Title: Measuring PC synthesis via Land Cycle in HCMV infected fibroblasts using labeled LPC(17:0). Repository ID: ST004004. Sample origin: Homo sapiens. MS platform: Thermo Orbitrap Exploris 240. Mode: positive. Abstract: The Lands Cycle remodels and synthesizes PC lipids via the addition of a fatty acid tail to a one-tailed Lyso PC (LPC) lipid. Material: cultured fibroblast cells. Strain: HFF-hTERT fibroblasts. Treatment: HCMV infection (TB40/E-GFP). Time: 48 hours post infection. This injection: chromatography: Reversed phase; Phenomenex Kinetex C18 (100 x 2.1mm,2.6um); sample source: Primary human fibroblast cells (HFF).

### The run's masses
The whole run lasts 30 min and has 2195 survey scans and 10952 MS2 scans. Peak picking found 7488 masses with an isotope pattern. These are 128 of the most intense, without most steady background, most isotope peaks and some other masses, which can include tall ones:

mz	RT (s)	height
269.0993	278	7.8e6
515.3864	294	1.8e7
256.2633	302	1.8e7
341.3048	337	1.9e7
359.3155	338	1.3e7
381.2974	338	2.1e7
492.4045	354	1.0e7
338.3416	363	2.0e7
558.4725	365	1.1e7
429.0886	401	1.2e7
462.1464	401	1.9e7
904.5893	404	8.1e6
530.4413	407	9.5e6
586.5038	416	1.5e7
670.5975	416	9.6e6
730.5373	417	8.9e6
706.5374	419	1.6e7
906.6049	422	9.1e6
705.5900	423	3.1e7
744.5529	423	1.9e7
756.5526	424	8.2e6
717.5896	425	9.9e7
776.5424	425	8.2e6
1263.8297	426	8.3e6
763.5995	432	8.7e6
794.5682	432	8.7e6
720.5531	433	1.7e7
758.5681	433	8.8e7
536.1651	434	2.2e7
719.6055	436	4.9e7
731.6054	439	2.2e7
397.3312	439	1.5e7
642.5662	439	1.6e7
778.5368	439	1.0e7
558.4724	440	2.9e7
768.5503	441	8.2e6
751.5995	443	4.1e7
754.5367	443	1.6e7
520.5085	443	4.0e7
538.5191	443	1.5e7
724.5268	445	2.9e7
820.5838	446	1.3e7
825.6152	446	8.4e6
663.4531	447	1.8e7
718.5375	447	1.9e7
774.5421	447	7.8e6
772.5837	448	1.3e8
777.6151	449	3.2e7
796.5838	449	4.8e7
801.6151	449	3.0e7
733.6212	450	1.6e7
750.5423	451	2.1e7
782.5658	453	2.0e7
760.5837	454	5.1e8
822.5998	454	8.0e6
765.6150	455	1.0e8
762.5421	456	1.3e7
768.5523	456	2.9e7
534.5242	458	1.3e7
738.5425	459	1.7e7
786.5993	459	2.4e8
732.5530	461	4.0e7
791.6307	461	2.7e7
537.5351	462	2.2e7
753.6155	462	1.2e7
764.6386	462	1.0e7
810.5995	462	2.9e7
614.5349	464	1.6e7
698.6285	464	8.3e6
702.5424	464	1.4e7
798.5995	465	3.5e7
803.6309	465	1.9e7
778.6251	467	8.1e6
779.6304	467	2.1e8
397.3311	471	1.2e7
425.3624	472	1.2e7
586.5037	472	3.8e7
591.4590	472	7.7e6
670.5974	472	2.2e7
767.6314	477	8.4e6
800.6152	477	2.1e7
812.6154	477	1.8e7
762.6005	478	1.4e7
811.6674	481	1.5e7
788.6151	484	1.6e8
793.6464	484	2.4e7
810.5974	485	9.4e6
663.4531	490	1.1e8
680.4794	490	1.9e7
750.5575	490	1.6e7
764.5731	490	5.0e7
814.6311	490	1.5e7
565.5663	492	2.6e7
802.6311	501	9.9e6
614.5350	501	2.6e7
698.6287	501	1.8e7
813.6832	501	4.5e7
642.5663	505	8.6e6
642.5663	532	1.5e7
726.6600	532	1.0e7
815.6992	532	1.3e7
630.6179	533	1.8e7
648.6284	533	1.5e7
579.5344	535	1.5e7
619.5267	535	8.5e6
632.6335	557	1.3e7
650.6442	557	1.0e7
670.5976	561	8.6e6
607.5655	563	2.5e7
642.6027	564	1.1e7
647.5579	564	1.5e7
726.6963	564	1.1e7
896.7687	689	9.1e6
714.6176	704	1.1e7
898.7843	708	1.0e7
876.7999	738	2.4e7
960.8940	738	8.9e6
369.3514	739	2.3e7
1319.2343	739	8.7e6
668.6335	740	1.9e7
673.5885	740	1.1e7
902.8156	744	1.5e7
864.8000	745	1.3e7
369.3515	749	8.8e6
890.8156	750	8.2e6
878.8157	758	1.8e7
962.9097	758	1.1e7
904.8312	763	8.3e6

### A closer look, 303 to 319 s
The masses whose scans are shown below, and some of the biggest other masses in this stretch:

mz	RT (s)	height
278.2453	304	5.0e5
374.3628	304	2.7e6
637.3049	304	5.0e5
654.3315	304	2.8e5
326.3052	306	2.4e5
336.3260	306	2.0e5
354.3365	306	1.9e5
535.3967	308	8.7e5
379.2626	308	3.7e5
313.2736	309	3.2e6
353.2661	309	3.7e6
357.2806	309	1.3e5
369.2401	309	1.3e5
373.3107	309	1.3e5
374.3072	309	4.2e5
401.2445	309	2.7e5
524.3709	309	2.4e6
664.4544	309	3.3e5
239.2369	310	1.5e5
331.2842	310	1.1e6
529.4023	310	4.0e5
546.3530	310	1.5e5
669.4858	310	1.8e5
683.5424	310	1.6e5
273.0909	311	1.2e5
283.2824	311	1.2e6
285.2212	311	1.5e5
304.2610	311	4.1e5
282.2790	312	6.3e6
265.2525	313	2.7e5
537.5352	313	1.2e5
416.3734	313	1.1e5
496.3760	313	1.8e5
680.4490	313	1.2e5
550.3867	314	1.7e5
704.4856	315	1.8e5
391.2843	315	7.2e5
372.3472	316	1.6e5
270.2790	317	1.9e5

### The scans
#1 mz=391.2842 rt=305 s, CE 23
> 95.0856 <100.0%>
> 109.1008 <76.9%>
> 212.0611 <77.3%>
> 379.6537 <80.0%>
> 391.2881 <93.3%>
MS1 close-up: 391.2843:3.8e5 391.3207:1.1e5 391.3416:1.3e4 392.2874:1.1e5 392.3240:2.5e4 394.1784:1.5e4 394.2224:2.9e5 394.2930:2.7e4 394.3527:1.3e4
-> Tentative composition C24H39O4+.
Candidates, with the chance of each: Tasnemoxide A, CC1=C(CCC(C)(O)C=CCC2(C)CCC(C(C)C(=O)O)OO2)C(C)(C)CCC1 as [M+H-H2O]+ (28%); Garcinielliptone o, COC(=O)C1(CC=C(C)C)CC(CC=C(C)C)C(C)(C)C(C(=O)C(C)C)C1=O as [M+H]+ (4%); CCCC=CC1COC(OOC2=C(CC)CC(C=CCCC)CO2)=C(CC)C1 as [M+H]+ (4%); not listed (64%)
Fragment ions: m/z 391.2881 C24H39O4+ (precursor); m/z 109.1008 C8H13+; m/z 95.0856 C7H11+

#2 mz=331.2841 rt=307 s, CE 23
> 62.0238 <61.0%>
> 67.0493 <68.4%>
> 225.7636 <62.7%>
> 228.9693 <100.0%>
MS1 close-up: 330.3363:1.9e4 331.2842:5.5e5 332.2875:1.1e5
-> Tentative composition C19H39O4+. Some main peaks are unassigned, so the spectrum may be mixed.

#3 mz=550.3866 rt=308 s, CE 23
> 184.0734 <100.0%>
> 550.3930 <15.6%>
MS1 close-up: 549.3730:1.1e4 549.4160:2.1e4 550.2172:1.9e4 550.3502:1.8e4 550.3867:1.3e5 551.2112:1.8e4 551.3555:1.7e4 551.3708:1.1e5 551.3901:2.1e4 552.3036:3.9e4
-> Likely the lipid LPC 20:1 (C28H56NO7P, [M+H]+).
Fragment ions: m/z 550.3930 C28H57NO7P+ (precursor); m/z 184.0734 C5H15NO4P+

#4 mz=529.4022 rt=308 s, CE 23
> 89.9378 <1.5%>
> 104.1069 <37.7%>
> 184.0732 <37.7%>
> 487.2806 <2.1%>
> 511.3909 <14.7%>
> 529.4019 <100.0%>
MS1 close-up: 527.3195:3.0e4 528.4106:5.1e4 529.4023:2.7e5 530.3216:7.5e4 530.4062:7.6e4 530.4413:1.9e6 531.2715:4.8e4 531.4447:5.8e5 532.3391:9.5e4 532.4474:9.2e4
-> Losses from the precursor: H2O to 511.3909. Tentative formulas, best first: C29H57N2O4S+, score 0.41. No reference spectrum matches.

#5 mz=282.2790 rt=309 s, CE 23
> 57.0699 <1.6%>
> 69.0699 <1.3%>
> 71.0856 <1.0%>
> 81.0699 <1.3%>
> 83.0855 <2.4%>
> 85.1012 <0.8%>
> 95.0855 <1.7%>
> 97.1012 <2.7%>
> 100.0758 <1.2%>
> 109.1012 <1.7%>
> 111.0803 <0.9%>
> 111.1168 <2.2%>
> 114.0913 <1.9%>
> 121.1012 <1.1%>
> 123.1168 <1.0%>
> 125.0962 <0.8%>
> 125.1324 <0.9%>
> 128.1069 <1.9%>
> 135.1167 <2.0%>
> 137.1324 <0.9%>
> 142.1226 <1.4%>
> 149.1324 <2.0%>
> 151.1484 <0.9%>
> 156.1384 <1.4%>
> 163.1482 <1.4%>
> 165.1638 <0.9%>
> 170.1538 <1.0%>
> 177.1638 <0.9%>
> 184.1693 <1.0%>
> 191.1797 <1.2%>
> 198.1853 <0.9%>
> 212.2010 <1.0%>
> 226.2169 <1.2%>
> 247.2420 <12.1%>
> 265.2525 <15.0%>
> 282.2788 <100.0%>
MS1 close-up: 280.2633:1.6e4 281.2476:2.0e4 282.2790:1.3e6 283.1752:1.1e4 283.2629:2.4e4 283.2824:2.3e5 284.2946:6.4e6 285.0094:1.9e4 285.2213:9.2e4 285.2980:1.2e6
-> A weak lead: FA 18:1 amide, C18H35NO, [M+H]+.
Fragment ions: m/z 282.2788 C18H36NO+ (precursor); m/z 265.2525 C18H33O+ loss of NH3; m/z 247.2420 C18H31+ loss of H2O + NH3; m/z 226.2169 C14H28NO+ loss of C4H8; m/z 212.2010 C13H26NO+ loss of C5H10; m/z 198.1853 C12H24NO+ loss of C6H12; m/z 184.1693 C11H22NO+ loss of C7H14; m/z 170.1538 C10H20NO+; m/z 165.1638 C12H21+; m/z 156.1384 C9H18NO+; m/z 151.1484 C11H19+; m/z 149.1324 C11H17+; m/z 142.1226 C8H16NO+; m/z 137.1324 C10H17+; m/z 135.1167 C10H15+; m/z 128.1069 C7H14NO+; m/z 125.1324 C9H17+; m/z 125.0962 C8H13O+; m/z 123.1168 C9H15+; m/z 121.1012 C9H13+; m/z 114.0913 C6H12NO+; m/z 111.1168 C8H15+; m/z 111.0803 C7H11O+; m/z 109.1012 C8H13+; m/z 100.0758 C5H10NO+; m/z 97.1012 C7H13+; m/z 95.0855 C7H11+; m/z 85.1012 C6H13+; m/z 83.0855 C6H11+; m/z 81.0699 C6H9+; m/z 71.0856 C5H11+; m/z 69.0699 C5H9+; m/z 57.0699 C4H9+

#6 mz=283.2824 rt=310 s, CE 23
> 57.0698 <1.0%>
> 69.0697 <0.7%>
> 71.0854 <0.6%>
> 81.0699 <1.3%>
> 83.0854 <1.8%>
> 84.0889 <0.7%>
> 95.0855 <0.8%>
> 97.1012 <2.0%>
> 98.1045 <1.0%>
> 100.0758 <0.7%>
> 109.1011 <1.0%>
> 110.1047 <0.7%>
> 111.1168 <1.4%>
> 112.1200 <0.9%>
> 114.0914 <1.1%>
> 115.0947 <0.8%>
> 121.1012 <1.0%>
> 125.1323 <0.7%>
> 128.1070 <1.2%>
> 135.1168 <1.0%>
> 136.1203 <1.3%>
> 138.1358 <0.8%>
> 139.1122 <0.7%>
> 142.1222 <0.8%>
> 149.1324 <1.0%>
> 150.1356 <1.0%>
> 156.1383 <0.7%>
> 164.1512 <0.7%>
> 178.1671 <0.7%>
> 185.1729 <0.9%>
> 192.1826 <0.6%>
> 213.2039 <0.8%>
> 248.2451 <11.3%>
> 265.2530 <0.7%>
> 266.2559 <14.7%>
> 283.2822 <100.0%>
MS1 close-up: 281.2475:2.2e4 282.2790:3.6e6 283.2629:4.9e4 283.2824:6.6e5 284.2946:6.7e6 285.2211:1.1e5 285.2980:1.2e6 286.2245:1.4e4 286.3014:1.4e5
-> The ion is C18H36NO+. The selected precursor is its M+1 isotope peak.

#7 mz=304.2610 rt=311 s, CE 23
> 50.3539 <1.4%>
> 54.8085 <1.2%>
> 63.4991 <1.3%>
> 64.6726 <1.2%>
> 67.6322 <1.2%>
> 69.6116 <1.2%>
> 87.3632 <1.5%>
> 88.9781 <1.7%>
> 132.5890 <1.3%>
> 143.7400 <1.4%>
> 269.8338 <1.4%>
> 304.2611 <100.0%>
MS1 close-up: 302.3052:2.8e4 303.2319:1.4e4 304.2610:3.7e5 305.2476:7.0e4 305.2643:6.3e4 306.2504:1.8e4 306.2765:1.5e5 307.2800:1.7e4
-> Appears at about the same time as scan 5, and the two masses fit one molecule, C18H35NO, as [M+H]+ there and [M+Na]+ here. That would make the ion C18H35NNaO+.

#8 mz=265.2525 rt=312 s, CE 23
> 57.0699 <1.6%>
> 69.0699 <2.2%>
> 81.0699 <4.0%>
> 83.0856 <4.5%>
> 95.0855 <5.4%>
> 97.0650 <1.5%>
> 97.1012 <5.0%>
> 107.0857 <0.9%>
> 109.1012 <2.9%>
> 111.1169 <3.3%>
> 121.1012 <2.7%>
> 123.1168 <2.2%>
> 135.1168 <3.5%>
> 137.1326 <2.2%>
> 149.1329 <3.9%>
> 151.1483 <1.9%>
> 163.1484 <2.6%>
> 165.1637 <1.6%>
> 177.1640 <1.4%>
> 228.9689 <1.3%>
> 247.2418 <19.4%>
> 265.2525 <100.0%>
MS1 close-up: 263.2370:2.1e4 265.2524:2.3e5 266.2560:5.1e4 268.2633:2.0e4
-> Elutes with scan 5, and together they fit one molecule, C18H35NO, as [M+H]+ there and [M+H-NH3]+ here. So this ion is probably C18H33O+.
Fragment ions: m/z 265.2525 C18H33O+ (precursor); m/z 247.2418 C18H31+ loss of H2O; m/z 177.1640 C13H21+ loss of C5H12O; m/z 165.1637 C12H21+; m/z 163.1484 C12H19+; m/z 151.1483 C11H19+; m/z 149.1329 C11H17+; m/z 137.1326 C10H17+; m/z 135.1168 C10H15+; m/z 123.1168 C9H15+; m/z 121.1012 C9H13+; m/z 111.1169 C8H15+; m/z 109.1012 C8H13+; m/z 107.0857 C8H11+; m/z 97.1012 C7H13+; m/z 97.0650 C6H9O+; m/z 95.0855 C7H11+; m/z 83.0856 C6H11+; m/z 81.0699 C6H9+; m/z 69.0699 C5H9+; m/z 57.0699 C4H9+

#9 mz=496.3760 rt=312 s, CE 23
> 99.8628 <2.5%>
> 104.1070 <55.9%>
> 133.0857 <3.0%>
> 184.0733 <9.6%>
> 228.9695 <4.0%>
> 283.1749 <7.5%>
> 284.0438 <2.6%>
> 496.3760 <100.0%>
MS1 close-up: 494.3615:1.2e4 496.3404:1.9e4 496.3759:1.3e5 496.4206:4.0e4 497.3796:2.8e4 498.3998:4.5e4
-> Likely formula C25H54NO6P ([M+H]+, ion C25H55NO6P+). Class: Glycerophospholipids.
Candidates for C25H54NO6P [M+H]+, with the chance of each: 1-O-Hexadecyl-2-O-methyl-rac-glycero-3-phosphocholine, CCCCCCCCCCCCCCCCOCC(COP(=O)([O-])OCC[N+](C)(C)C)OC (10%); 1-O-hexadecyl-2-C-methyl-3-phosphatidylcholine, CCCCCCCCCCCCCCCCOCC(C)(O)COP(=O)([O-])OCC[N+](C)(C)C (6%); not listed (84%)
Fragment ions: m/z 496.3760 C25H55NO6P+ (precursor); m/z 184.0733 C5H15NO4P+; m/z 104.1070 C5H14NO+

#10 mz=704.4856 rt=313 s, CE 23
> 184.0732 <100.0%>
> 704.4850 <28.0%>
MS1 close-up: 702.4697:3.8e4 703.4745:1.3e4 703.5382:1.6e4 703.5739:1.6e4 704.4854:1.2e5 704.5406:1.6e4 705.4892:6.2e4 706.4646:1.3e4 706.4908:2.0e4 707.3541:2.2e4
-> Tentative composition C37H71NO9P+. This scan alone may not settle the call.
Fragment ions: m/z 704.4850 C37H71NO9P+ (precursor); m/z 184.0732 C5H15NO4P+

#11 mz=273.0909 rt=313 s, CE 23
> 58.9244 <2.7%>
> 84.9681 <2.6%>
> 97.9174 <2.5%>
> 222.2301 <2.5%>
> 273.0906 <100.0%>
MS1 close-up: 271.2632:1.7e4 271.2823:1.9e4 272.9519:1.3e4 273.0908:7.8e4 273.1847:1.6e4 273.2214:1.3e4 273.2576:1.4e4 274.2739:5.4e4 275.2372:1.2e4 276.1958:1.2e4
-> Tentative composition C19H13O2+. This scan alone may not settle the call.

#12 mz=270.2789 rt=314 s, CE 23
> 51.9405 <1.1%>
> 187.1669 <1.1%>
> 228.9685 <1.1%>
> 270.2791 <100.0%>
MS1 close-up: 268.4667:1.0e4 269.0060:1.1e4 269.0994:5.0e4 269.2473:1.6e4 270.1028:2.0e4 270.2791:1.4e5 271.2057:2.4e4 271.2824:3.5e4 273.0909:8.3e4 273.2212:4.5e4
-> Tentative composition C17H36NO+.

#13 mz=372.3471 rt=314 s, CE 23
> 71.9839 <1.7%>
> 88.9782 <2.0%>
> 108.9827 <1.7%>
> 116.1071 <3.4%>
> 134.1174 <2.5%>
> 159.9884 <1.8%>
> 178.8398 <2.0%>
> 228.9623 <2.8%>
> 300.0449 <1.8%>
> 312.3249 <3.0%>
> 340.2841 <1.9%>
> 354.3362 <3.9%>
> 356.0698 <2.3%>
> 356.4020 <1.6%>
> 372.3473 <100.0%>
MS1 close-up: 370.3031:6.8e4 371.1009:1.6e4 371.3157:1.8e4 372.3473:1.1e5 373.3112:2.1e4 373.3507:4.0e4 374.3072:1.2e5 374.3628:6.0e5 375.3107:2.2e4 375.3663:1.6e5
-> Tentative composition C22H46NO3+.

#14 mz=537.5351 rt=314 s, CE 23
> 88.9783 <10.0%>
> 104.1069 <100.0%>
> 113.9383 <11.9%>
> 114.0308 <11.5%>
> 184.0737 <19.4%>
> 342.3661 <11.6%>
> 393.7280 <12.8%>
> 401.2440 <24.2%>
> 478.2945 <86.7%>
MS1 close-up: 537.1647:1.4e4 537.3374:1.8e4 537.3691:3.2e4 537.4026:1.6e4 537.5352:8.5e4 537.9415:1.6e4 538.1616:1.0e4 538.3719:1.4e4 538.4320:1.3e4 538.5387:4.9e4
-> The ion is C34H69N2O2+. This scan alone may not settle the call. The spectrum may be mixed.

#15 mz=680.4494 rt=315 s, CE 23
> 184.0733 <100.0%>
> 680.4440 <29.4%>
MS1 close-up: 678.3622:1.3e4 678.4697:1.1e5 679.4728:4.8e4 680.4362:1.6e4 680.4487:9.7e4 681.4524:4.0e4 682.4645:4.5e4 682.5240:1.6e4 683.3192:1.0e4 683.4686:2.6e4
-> The ion is C34H67NO10P+. Class: Glycerophospholipids.
Fragment ions: m/z 680.4440 C34H67NO10P+ (precursor); m/z 184.0733 C5H15NO4P+

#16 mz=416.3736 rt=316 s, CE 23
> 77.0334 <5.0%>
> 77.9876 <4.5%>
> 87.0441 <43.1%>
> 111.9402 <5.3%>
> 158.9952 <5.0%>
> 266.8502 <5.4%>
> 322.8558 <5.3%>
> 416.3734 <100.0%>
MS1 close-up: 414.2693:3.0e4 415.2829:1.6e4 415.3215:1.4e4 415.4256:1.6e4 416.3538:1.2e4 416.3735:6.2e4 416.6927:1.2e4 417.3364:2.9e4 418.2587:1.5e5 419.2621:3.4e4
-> Tentative composition C24H50NO4+. This scan alone may not settle the call.
Fragment ions: m/z 416.3734 C24H50NO4+ (precursor); m/z 87.0441 C4H7O2+

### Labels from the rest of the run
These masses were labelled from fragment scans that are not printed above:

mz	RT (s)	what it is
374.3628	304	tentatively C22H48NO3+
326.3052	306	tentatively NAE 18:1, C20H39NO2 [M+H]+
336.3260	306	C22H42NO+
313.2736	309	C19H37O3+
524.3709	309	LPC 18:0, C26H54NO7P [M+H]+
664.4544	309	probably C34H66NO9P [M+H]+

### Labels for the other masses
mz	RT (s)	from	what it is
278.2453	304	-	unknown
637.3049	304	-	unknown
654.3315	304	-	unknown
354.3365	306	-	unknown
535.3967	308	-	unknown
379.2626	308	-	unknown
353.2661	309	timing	probably [M+Na]+ of the molecule that gives 331.2842 (tentatively C19H38O4)
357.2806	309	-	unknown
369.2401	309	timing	probably [M+K]+ of the molecule that gives 331.2842 (tentatively C19H38O4)
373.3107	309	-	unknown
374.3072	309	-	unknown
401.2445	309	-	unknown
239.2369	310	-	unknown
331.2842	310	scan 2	tentatively C19H39O4+ (the spectrum may be mixed), which with 353.2661, 369.2401 and 683.5424 fits [M+H]+ of C19H38O4
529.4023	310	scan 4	unknown
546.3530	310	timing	probably [M+Na]+ of the molecule that gives 524.3709 (LPC 18:0)
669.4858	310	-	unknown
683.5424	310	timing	probably [2M+Na]+ of the molecule that gives 331.2842 (tentatively C19H38O4)
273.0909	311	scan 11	tentatively C19H13O2+
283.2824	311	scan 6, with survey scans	probably an isotope peak of 282.2790
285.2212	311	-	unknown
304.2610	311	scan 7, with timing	probably [M+Na]+ of the molecule that gives 282.2790 (tentatively FA 18:1 amide), usually a lab contaminant
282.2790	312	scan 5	tentatively FA 18:1 amide, C18H35NO [M+H]+, usually a lab contaminant
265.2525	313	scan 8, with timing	probably [M+H-NH3]+ of the molecule that gives 282.2790 (tentatively FA 18:1 amide), usually a lab contaminant
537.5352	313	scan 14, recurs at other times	probably C34H69N2O2+ (the spectrum may be mixed) (perhaps background, or a peak's tail)
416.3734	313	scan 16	tentatively C24H50NO4+
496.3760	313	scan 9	probably C25H54NO6P [M+H]+
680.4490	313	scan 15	C34H67NO10P+
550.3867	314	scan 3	likely LPC 20:1, C28H56NO7P [M+H]+
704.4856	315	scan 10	tentatively C37H71NO9P+
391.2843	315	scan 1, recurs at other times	tentatively C24H39O4+ (perhaps background, or a peak's tail)
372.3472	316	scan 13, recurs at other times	tentatively C22H46NO3+ (perhaps background, or a peak's tail)
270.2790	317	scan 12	tentatively C17H36NO+

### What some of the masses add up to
- At 309 s, 2 masses probably come from one molecule, LPC 18:0 (C26H54NO7P): 524.3709 [M+H]+ and 546.3530 [M+Na]+.
- At 310 s, 4 masses probably come from one molecule, C19H38O4: 331.2842 [M+H]+, 353.2661 [M+Na]+, 369.2401 [M+K]+ and 683.5424 [2M+Na]+.
- At 312 s, 3 masses probably come from one molecule, tentatively FA 18:1 amide (C18H35NO), usually a lab contaminant: 282.2790 [M+H]+, 304.2610 [M+Na]+ and 265.2525 [M+H-NH3]+.